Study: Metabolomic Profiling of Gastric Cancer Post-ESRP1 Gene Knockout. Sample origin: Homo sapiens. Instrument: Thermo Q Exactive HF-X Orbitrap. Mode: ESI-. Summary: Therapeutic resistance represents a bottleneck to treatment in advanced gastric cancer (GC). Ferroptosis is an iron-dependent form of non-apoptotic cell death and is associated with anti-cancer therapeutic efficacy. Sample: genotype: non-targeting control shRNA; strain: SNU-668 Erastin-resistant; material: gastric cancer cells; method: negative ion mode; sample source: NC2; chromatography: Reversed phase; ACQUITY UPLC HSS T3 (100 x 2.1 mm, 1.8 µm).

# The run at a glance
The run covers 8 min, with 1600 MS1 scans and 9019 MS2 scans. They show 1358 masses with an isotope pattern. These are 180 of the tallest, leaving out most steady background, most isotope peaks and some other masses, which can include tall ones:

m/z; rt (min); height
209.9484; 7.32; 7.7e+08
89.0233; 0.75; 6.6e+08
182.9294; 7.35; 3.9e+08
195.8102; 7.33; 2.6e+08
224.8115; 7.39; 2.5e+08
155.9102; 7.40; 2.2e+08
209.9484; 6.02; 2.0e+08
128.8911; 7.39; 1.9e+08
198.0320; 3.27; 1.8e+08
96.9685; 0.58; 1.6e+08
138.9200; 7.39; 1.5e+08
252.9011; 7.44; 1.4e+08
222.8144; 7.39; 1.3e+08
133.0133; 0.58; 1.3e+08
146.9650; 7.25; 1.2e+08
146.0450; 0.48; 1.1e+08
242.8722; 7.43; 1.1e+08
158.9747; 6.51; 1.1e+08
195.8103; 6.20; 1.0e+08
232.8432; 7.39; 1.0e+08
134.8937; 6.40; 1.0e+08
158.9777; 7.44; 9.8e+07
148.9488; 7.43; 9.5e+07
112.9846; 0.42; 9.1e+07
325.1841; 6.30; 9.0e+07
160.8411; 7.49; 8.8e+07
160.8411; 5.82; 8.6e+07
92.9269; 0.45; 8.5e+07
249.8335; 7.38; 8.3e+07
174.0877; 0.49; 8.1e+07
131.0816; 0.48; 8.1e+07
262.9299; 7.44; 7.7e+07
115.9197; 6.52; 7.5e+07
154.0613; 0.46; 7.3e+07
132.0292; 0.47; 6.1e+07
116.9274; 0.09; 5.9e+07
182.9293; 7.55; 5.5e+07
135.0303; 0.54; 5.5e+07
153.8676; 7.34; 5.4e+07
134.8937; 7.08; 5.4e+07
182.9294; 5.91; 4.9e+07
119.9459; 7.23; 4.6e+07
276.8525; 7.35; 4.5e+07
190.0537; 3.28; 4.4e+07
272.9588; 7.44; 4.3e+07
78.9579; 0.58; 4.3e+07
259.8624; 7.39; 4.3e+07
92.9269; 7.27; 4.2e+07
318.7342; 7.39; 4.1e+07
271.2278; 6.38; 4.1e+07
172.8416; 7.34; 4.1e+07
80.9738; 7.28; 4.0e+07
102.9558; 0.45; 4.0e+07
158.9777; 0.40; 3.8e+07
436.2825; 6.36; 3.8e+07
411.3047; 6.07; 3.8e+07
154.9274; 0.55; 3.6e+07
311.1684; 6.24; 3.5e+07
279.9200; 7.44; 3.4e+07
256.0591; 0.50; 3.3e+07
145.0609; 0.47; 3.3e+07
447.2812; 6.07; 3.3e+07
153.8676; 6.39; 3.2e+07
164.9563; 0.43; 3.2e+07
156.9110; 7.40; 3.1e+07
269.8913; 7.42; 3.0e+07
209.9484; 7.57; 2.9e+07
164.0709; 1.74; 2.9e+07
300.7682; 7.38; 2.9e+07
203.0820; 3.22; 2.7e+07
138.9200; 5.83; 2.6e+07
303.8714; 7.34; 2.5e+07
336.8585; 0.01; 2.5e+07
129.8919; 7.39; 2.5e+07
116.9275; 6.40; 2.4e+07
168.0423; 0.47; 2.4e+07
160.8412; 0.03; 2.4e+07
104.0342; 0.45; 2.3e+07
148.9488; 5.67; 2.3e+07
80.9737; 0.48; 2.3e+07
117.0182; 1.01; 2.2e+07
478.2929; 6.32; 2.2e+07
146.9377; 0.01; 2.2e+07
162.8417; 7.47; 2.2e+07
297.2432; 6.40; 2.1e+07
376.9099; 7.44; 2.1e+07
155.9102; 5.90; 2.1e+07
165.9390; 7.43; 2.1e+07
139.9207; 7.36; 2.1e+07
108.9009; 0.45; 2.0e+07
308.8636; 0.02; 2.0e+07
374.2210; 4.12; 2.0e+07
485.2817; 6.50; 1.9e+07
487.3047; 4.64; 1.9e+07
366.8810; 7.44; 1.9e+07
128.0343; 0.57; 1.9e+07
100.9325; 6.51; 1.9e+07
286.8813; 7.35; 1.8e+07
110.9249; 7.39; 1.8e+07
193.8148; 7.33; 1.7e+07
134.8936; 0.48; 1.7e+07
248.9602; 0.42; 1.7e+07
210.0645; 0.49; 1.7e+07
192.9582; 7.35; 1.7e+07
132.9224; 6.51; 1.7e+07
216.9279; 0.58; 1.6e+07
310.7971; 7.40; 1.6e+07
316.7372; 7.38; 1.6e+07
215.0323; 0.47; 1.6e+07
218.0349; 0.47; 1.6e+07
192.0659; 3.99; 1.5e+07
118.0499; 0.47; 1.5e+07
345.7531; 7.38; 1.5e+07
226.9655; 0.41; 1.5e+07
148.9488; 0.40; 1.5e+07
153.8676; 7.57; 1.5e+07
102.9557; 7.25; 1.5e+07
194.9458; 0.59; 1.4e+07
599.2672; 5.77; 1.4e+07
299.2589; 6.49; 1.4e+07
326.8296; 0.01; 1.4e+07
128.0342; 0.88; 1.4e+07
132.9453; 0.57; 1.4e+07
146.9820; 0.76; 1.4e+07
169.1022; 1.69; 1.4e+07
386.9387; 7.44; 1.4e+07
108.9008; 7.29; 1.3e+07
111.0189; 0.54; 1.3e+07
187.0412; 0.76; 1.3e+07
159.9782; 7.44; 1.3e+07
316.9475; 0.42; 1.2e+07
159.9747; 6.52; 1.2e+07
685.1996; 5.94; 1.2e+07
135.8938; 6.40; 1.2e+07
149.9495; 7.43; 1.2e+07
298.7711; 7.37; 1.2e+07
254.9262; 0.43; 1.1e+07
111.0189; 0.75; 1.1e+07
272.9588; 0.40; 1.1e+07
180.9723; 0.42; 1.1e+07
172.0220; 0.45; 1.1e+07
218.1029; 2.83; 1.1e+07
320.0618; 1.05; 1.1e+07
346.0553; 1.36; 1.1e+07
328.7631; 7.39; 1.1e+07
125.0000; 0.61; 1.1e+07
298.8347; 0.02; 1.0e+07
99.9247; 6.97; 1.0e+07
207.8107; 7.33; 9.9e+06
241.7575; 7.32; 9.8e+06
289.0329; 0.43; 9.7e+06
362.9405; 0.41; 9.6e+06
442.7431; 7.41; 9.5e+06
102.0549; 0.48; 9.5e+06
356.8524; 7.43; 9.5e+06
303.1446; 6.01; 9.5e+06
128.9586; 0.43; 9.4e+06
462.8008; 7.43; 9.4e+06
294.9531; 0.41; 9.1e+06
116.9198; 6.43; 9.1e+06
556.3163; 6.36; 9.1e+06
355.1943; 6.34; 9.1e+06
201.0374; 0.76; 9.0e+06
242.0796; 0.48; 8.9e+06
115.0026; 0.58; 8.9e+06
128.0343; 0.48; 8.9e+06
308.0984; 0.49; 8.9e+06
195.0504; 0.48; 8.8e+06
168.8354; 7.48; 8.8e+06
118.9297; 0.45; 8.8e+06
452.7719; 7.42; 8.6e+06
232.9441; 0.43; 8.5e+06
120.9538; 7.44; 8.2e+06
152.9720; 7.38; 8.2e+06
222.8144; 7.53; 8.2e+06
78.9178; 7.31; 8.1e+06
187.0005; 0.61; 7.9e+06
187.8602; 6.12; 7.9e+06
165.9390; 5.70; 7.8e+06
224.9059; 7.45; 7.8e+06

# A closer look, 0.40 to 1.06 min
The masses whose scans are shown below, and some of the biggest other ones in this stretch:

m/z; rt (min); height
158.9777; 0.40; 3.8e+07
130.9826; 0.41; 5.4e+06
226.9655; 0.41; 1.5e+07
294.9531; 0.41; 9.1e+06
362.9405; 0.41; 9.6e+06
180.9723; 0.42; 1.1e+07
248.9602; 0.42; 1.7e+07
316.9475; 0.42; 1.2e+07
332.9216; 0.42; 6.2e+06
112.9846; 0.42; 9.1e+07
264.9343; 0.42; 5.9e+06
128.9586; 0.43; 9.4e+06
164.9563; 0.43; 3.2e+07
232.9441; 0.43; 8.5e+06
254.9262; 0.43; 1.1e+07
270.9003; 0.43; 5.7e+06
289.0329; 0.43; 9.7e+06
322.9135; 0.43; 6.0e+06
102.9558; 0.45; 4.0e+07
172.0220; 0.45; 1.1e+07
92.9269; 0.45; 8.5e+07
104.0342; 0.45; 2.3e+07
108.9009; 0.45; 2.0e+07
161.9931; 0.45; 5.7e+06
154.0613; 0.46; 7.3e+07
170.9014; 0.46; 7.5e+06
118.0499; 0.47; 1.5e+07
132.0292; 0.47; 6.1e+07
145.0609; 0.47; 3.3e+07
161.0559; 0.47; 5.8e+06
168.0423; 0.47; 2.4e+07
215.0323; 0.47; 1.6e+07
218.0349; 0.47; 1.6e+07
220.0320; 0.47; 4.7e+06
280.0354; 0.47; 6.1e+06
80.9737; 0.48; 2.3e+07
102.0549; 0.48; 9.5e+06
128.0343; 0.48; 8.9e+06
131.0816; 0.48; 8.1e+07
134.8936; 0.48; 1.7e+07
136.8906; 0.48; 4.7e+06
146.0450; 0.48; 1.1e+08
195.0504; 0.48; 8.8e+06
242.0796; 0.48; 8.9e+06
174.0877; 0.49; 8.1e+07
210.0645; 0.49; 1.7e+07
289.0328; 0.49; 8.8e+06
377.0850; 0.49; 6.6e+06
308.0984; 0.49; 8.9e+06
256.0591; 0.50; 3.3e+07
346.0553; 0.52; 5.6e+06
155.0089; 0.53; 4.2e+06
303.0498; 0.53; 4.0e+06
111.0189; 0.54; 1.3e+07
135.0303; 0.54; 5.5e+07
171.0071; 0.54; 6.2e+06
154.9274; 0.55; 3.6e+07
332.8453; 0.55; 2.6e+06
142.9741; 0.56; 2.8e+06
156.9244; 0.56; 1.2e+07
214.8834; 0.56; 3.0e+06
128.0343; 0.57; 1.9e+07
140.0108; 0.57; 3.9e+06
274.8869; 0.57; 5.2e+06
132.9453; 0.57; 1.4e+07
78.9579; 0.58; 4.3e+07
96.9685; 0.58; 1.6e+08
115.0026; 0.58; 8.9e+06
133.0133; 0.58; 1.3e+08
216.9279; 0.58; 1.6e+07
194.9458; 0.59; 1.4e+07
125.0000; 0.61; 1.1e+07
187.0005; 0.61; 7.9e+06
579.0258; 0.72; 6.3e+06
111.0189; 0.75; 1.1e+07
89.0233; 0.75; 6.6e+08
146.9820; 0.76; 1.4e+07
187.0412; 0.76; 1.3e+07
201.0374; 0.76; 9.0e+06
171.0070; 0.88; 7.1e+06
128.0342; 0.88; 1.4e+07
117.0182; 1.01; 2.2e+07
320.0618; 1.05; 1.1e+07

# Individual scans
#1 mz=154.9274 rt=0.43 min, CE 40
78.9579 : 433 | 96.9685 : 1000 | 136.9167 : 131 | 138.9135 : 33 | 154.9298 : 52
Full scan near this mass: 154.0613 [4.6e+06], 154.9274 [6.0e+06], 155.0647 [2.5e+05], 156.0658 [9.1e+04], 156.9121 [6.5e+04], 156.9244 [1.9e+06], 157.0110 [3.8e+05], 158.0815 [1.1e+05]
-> Reads as inorganic or metal-containing ion.

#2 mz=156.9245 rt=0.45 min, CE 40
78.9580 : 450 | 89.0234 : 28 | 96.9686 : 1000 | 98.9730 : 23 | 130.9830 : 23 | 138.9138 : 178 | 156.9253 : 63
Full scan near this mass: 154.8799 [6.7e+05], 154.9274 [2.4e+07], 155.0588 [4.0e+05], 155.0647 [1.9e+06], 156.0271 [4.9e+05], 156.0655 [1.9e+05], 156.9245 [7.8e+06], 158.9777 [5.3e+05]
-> Reads as inorganic or metal-containing ion.

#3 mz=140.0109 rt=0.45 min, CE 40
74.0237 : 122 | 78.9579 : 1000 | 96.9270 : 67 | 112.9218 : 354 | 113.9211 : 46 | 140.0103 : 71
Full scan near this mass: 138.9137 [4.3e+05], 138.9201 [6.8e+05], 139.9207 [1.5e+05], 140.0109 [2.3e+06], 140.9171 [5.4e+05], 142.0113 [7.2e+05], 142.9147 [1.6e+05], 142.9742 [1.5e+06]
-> Likely formula C2H8NO4P ([M-H]-, ion C2H7NO4P-). Likely class: Organic phosphoric acids and derivatives.
Assigned peaks:
- 78.9579 = O3P-
- 140.0103 = C2H7NO4P- (precursor)
Structure candidates for C2H8NO4P [M-H]-, most likely first:
- Ethanolamine phosphate, NCCOP(=O)(O)O: 0.31
- [methoxy(methyl)amino]phosphonic acid, CON(C)P(=O)(O)O: 0.05
- other: 0.64

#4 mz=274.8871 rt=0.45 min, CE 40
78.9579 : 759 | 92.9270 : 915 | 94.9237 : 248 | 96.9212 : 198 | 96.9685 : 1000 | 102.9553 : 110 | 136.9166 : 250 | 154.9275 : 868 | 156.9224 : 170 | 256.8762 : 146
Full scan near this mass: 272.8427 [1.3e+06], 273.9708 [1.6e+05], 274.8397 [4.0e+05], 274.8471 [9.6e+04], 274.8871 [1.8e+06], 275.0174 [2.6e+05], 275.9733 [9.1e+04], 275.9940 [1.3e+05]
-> Reads as inorganic or metal-containing ion.

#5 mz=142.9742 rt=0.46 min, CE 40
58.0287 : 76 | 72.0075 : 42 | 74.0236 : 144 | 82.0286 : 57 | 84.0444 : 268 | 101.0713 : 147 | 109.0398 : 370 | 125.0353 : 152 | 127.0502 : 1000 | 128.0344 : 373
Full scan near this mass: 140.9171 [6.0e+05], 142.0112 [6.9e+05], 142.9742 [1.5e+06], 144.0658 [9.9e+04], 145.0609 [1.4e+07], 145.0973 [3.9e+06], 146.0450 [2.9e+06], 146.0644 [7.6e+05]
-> No annotation.

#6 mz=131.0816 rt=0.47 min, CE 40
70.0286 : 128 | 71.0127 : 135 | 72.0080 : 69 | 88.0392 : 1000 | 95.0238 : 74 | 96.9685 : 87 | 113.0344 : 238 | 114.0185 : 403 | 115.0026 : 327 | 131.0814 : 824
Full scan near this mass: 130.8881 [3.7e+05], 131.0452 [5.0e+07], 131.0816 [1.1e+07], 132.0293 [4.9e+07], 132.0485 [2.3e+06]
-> Unknown. The spectrum may be mixed.

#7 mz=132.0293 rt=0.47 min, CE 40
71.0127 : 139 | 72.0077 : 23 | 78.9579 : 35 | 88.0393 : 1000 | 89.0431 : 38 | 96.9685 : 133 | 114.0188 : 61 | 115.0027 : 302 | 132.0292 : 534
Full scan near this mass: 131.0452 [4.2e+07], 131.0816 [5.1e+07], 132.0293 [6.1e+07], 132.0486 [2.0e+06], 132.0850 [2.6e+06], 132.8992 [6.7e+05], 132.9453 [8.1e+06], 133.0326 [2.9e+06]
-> Tentatively Aspartic acid, NC(CC(=O)O)C(=O)O or a related isomer (C4H7NO4, [M-H]-).
Assigned peaks:
- 71.0127 = C3H3O2-
- 88.0393 = C3H6NO2-
- 114.0188 = C4H4NO3-
- 115.0027 = C4H3O4-
- 132.0292 = C4H6NO4- (precursor)
Structure candidates for C4H7NO4 [M-H]-, most likely first:
- Aspartic acid, NC(CC(=O)O)C(=O)O: 0.46
- 4-amino-2-hydroxy-4-oxobutanoic acid, NC(=O)CC(O)C(=O)O: 0.09
- other: 0.45

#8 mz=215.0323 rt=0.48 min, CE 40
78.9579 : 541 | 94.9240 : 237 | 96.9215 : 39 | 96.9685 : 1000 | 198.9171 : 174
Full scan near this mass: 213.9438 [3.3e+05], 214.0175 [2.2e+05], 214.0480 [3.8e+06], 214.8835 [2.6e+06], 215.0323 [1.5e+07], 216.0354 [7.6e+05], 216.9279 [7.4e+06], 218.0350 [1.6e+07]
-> [M-H]- of C5H13O7P; best candidate, uncertain: 2-C-Methylerythritol 4-phosphate, CC(O)(CO)C(O)COP(=O)(O)O. Likely class: Organic phosphoric acids and derivatives.
Assigned peaks:
- 78.9579 = O3P-
- 96.9685 = H2O4P-
Structure candidates for C5H13O7P [M-H]-, most likely first:
- 2-C-Methylerythritol 4-phosphate, CC(O)(CO)C(O)COP(=O)(O)O: 0.56
- [(3S,4R)-3,4,5-trihydroxypentyl] dihydrogen phosphate, O=P(O)(O)OCCC(O)C(O)CO (in silico): 0.03
- other: 0.41

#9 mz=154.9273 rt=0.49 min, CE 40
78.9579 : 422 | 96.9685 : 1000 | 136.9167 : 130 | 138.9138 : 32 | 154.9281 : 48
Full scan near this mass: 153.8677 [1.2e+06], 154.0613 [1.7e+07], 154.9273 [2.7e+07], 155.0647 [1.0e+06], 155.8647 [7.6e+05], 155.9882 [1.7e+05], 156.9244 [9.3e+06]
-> Reads as inorganic or metal-containing ion.

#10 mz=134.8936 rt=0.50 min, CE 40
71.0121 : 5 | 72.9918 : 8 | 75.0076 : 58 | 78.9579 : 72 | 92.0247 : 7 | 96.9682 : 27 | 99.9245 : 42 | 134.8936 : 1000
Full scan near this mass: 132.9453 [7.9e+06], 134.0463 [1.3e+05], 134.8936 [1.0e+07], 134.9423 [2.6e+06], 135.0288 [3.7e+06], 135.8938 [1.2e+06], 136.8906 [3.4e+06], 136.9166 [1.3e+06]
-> Reads as inorganic or metal-containing ion.

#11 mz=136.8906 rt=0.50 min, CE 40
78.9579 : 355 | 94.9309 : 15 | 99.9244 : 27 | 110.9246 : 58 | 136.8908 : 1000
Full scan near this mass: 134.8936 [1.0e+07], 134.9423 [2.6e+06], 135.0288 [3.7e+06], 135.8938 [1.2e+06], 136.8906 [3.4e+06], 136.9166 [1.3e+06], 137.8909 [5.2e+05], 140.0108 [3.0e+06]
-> Reads as inorganic or metal-containing ion.

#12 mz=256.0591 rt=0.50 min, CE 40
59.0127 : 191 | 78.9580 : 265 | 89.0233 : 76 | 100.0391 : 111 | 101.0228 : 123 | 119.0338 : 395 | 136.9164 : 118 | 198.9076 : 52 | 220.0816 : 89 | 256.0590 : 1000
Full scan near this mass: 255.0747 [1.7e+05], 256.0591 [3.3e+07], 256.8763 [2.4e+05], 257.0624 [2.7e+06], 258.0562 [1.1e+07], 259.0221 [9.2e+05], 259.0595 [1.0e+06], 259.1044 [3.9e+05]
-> Precursor loses HCl to 220.0816.

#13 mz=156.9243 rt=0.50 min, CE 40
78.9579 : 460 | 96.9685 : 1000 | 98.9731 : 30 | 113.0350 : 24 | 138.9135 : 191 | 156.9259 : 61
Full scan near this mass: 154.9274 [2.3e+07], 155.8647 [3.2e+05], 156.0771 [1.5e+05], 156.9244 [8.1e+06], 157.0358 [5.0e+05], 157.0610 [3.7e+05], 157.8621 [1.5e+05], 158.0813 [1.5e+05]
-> Reads as inorganic or metal-containing ion.

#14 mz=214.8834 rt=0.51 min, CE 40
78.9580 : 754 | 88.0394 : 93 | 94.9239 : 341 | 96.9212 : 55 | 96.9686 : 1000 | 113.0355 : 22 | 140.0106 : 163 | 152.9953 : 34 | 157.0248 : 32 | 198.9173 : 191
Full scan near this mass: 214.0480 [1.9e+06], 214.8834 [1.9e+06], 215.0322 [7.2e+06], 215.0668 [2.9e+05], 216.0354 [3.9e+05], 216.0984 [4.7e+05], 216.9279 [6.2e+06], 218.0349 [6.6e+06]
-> Reads as inorganic or metal-containing ion. The spectrum may be mixed.

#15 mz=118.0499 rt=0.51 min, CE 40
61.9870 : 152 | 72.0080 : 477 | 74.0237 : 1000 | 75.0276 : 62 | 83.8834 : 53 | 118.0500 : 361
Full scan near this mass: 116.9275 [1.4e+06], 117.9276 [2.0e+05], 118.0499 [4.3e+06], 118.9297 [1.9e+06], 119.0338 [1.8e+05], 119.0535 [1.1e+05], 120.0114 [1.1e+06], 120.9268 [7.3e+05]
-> Precursor loses C2H6O to 72.0080, C4H8 to 61.9870.

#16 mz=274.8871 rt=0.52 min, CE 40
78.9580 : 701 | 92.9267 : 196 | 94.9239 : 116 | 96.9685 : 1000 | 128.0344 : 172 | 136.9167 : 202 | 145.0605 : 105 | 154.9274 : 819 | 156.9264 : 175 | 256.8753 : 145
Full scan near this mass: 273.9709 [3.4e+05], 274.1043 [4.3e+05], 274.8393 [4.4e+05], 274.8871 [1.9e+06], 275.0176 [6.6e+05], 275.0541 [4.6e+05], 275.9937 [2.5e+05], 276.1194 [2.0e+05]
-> Reads as inorganic or metal-containing ion. The spectrum may be mixed.

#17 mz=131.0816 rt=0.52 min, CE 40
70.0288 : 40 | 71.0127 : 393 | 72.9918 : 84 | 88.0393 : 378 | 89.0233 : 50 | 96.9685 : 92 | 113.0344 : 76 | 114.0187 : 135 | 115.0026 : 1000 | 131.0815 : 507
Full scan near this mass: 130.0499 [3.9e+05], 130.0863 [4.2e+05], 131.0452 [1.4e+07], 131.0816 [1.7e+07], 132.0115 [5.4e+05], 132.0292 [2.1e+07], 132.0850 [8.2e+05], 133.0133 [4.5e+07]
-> Likely formula C5H12N2O2 ([M-H]-, ion C5H11N2O2-).

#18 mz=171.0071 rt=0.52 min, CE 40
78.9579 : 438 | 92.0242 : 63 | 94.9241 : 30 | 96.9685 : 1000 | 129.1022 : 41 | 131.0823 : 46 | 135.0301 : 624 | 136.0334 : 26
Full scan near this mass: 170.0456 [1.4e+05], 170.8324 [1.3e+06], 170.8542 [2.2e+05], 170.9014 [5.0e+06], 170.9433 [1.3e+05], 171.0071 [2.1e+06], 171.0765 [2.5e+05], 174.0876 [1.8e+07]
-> Tentative composition C5H4ClN4O-. Another ion of the same compound would help confirm this. Some main peaks are unassigned, so the spectrum may be mixed. The spectrum may be mixed.

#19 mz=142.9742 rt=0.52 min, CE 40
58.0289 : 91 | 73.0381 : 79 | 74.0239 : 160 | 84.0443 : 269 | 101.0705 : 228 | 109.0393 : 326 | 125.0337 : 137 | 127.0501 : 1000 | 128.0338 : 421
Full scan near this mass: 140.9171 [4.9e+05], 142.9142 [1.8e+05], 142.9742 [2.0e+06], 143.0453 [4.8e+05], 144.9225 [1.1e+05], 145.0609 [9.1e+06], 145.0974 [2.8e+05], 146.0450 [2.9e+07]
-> No annotation.

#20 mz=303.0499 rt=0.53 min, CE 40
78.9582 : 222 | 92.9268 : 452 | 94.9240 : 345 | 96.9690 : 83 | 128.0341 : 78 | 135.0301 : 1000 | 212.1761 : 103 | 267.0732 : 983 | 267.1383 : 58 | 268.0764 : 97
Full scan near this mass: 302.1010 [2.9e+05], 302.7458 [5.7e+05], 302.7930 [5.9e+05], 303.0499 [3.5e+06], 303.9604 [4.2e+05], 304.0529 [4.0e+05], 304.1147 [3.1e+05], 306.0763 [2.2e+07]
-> Likely formula C10H12N4O5 ([M+Cl]-, ion C10H12ClN4O5-).

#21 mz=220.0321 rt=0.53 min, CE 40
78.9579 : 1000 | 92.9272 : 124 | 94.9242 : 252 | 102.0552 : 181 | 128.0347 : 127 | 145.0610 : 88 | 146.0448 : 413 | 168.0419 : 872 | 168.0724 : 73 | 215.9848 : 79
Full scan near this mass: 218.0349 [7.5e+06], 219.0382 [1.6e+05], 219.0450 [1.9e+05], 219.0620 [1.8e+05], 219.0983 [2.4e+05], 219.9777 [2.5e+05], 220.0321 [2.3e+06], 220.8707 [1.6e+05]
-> Unknown.

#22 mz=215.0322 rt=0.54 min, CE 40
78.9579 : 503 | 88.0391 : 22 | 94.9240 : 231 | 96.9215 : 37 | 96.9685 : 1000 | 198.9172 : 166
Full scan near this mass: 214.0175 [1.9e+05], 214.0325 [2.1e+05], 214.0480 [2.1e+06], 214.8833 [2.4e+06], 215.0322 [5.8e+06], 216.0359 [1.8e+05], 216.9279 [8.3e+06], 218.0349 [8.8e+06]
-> [M-H]- of C5H13O7P; best candidate, uncertain: 2-C-Methylerythritol 4-phosphate, CC(O)(CO)C(O)COP(=O)(O)O. Likely class: Organic phosphoric acids and derivatives.
Assigned peaks:
- 78.9579 = O3P-
- 96.9685 = H2O4P-
Structure candidates for C5H13O7P [M-H]-, most likely first:
- 2-C-Methylerythritol 4-phosphate, CC(O)(CO)C(O)COP(=O)(O)O: 0.56
- [(3S,4R)-3,4,5-trihydroxypentyl] dihydrogen phosphate, O=P(O)(O)OCCC(O)C(O)CO (in silico): 0.03
- other: 0.41

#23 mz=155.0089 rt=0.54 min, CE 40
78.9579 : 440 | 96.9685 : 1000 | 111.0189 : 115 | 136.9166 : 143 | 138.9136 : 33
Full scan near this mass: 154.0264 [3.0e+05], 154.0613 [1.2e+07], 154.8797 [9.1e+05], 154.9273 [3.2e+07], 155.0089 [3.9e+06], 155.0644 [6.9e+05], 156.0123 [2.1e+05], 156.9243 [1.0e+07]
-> Reads as inorganic or metal-containing ion. The spectrum may be mixed.

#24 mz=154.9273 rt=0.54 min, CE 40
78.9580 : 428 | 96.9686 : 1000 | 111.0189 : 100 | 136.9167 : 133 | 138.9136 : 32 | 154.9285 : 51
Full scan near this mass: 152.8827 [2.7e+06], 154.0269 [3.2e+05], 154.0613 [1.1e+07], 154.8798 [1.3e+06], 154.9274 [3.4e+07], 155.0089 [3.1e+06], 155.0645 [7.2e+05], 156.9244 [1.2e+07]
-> Reads as inorganic or metal-containing ion.

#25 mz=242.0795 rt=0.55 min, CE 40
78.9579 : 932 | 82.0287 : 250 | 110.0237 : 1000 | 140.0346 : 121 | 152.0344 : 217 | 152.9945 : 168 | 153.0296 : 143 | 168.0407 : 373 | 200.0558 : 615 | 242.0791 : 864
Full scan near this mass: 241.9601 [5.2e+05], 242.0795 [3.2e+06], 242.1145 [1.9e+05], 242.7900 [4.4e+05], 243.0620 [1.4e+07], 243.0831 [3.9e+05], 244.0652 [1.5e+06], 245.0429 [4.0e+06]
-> Composition C7H17NO6P-; not identified further. Likely class: Organic phosphoric acids and derivatives. This scan alone may not settle the call.
Assigned peaks:
- 78.9579 = O3P-
- 82.0287 = C4H4NO-
- 110.0237 = C5H4NO2-
- 140.0346 = C6H6NO3-
- 152.0344 = C7H6NO3-
- 152.9945 = C3H6O5P-
- 242.0791 = C7H17NO6P- (precursor)

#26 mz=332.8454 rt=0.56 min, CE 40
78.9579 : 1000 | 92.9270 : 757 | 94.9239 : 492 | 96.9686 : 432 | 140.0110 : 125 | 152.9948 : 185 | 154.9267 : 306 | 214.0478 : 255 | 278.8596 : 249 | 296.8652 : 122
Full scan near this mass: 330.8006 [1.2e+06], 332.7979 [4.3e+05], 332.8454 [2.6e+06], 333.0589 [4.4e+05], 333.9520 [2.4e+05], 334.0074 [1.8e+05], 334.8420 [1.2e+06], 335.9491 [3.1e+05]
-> Reads as inorganic or metal-containing ion.

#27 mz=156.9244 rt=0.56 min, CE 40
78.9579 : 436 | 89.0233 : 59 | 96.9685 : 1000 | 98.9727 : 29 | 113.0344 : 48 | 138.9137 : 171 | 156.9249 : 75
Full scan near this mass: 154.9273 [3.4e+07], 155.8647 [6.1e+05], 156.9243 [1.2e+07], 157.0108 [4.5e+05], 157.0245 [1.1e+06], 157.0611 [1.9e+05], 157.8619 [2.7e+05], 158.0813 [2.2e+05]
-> Reads as inorganic or metal-containing ion.

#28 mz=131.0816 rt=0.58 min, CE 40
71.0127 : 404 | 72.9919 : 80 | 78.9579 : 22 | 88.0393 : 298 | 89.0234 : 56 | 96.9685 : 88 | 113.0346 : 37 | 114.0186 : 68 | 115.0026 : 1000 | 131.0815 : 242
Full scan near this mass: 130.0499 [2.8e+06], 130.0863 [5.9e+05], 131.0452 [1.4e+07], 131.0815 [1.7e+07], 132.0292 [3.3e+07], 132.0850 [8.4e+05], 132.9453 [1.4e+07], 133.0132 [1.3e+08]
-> Likely formula C5H12N2O2 ([M-H]-, ion C5H11N2O2-). Some main peaks are unassigned, so the spectrum may be mixed.

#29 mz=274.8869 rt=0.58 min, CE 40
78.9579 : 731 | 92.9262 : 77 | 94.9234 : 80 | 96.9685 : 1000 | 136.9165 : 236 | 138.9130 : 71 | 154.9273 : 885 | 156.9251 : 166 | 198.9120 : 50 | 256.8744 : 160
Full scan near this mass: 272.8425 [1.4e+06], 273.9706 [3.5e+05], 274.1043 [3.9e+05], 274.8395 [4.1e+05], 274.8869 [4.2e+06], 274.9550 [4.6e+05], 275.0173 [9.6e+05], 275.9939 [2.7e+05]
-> Reads as inorganic or metal-containing ion.

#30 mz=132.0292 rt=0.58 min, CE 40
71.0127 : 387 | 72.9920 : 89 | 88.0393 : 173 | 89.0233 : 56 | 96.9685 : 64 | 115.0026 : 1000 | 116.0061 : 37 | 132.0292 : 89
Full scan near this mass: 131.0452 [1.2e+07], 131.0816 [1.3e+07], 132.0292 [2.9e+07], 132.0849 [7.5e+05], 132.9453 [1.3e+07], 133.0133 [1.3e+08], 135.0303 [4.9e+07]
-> Tentatively Aspartic acid, NC(CC(=O)O)C(=O)O or a related isomer (C4H7NO4, [M-H]-).
Assigned peaks:
- 71.0127 = C3H3O2-
- 72.9920 = C2HO3-
- 88.0393 = C3H6NO2-
- 89.0233 = C3H5O3-
- 115.0026 = C4H3O4-
- 132.0292 = C4H6NO4- (precursor)
Structure candidates for C4H7NO4 [M-H]-, most likely first:
- Aspartic acid, NC(CC(=O)O)C(=O)O: 0.48
- 4-amino-2-hydroxy-4-oxobutanoic acid, NC(=O)CC(O)C(=O)O: 0.09
- other: 0.43

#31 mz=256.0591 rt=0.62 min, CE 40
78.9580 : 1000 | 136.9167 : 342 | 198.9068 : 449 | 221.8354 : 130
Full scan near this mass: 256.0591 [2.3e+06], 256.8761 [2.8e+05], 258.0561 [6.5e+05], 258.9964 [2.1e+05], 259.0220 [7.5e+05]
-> Reads as inorganic or metal-containing ion.

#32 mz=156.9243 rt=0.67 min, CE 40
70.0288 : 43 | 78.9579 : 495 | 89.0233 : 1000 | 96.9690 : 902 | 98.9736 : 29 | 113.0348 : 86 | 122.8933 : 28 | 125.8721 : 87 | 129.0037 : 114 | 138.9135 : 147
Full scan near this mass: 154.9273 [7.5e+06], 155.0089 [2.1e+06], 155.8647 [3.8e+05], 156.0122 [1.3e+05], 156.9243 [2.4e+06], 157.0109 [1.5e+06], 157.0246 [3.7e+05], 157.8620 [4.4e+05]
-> Reads as inorganic or metal-containing ion.

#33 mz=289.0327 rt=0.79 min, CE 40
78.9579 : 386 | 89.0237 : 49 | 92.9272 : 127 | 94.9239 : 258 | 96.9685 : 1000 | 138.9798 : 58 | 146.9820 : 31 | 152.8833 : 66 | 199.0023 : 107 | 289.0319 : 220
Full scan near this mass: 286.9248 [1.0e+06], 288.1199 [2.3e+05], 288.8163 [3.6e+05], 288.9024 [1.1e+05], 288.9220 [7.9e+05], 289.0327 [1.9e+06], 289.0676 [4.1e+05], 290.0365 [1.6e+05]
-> Likely formula C7H15O10P ([M-H]-, ion C7H14O10P-). This scan alone may not settle the call.
Assigned peaks:
- 78.9579 = O3P-
- 89.0237 = C3H5O3-
- 96.9685 = H2O4P-
- 138.9798 = C2H4O5P-
- 289.0319 = C7H14O10P- (precursor)

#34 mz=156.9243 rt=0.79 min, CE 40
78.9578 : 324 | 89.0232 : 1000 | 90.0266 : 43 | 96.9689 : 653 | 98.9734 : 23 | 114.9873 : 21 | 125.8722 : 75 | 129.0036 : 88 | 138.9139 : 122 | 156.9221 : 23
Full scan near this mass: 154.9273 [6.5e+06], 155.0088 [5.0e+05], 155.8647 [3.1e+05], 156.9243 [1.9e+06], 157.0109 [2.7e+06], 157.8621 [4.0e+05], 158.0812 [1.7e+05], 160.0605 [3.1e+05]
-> Reads as inorganic or metal-containing ion. The spectrum may be mixed.

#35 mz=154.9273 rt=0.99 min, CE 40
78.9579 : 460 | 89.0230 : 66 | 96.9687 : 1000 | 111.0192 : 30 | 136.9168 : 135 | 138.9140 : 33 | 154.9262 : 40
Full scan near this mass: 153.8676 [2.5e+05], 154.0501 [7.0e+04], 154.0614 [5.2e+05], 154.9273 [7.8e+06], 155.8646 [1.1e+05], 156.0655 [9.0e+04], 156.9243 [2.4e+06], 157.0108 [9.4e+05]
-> Reads as inorganic or metal-containing ion.

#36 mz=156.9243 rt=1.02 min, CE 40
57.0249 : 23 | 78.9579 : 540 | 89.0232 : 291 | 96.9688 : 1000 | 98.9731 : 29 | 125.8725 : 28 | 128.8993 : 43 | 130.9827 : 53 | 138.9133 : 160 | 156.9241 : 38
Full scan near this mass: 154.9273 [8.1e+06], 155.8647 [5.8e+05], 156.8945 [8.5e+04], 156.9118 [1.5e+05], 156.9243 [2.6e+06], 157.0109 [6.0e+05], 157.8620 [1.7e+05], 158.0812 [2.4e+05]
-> Reads as inorganic or metal-containing ion.

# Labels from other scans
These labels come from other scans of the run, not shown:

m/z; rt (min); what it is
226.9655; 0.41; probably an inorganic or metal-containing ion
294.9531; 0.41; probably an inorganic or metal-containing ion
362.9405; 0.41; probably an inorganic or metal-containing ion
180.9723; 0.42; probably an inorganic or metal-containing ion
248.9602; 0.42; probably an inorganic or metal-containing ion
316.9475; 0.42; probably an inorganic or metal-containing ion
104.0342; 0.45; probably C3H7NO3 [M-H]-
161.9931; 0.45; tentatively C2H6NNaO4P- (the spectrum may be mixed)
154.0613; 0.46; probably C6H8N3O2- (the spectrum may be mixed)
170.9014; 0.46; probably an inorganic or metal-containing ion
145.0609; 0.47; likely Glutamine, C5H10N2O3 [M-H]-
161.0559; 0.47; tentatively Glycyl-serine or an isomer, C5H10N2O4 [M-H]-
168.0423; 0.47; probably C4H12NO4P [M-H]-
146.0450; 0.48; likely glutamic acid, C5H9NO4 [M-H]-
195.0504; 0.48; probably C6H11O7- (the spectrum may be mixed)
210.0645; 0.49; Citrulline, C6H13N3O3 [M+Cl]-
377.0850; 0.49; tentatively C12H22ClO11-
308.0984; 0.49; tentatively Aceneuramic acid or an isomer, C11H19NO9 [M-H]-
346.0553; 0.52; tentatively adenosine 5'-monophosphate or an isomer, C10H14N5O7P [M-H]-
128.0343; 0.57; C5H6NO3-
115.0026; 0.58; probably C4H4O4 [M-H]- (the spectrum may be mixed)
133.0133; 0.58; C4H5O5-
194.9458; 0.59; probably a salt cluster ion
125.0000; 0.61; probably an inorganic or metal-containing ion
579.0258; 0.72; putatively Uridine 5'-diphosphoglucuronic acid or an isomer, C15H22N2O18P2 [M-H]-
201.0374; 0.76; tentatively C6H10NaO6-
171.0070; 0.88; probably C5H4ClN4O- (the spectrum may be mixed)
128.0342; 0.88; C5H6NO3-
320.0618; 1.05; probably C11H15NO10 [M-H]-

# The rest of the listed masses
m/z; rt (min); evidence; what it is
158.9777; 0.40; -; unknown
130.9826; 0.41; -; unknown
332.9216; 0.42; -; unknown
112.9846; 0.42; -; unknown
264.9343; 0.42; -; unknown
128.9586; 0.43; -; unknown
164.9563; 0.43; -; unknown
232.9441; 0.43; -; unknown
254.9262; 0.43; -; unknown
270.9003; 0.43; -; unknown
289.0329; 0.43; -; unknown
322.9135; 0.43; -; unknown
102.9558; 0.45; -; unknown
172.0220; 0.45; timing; probably [M-H+HCOONa]- of the molecule that gives 104.0342 (C3H7NO3)
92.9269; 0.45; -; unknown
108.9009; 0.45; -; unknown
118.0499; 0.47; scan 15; unknown
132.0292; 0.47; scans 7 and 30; tentatively Aspartic acid or an isomer, C4H7NO4 [M-H]-
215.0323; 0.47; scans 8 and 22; tentatively 2-C-Methylerythritol 4-phosphate, C5H13O7P [M-H]-
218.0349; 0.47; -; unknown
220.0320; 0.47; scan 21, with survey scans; probably an isotope peak of 218.0349
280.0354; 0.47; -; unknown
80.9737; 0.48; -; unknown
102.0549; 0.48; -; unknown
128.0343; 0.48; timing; probably [M-H-H2O]- of the molecule that gives 146.0450 (likely glutamic acid)
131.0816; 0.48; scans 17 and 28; probably C5H12N2O2 [M-H]-
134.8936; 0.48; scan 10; probably an inorganic or metal-containing ion
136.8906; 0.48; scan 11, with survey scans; probably an isotope peak of 134.8936
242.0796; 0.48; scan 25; probably C7H17NO6P-
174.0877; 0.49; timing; probably [M-H]- of the molecule that gives 210.0645 (Citrulline)
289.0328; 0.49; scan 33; probably C7H15O10P [M-H]-
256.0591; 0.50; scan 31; probably an inorganic or metal-containing ion
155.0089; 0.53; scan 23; probably an inorganic or metal-containing ion
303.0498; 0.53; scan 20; probably C10H12N4O5 [M+Cl]-
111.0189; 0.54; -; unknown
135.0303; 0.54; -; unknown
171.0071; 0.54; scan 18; tentatively C5H4ClN4O- (the spectrum may be mixed)
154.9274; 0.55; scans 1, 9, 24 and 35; probably an inorganic or metal-containing ion
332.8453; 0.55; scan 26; probably an inorganic or metal-containing ion
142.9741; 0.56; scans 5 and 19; unknown
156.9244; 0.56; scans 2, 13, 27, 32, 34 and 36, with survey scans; probably an isotope peak of 154.9274
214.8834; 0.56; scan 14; probably an inorganic or metal-containing ion
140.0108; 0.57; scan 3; probably C2H8NO4P [M-H]-
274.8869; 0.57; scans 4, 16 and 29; probably an inorganic or metal-containing ion
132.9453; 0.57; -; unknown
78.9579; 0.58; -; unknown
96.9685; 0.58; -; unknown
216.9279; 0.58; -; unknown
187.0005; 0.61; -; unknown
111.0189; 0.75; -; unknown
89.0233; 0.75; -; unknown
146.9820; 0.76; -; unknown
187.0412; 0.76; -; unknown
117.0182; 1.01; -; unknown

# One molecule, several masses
- At 0.45 min, 2 masses probably come from one molecule, C3H7NO3: 104.0342 [M-H]- and 172.0220 [M-H+HCOONa]-.
- At 0.48 min, 2 masses probably come from one molecule, likely glutamic acid (C5H9NO4): 146.0450 [M-H]- and 128.0343 [M-H-H2O]-.
- At 0.49 min, 2 masses probably come from one molecule, Citrulline (C6H13N3O3): 210.0645 [M+Cl]- and 174.0877 [M-H]-.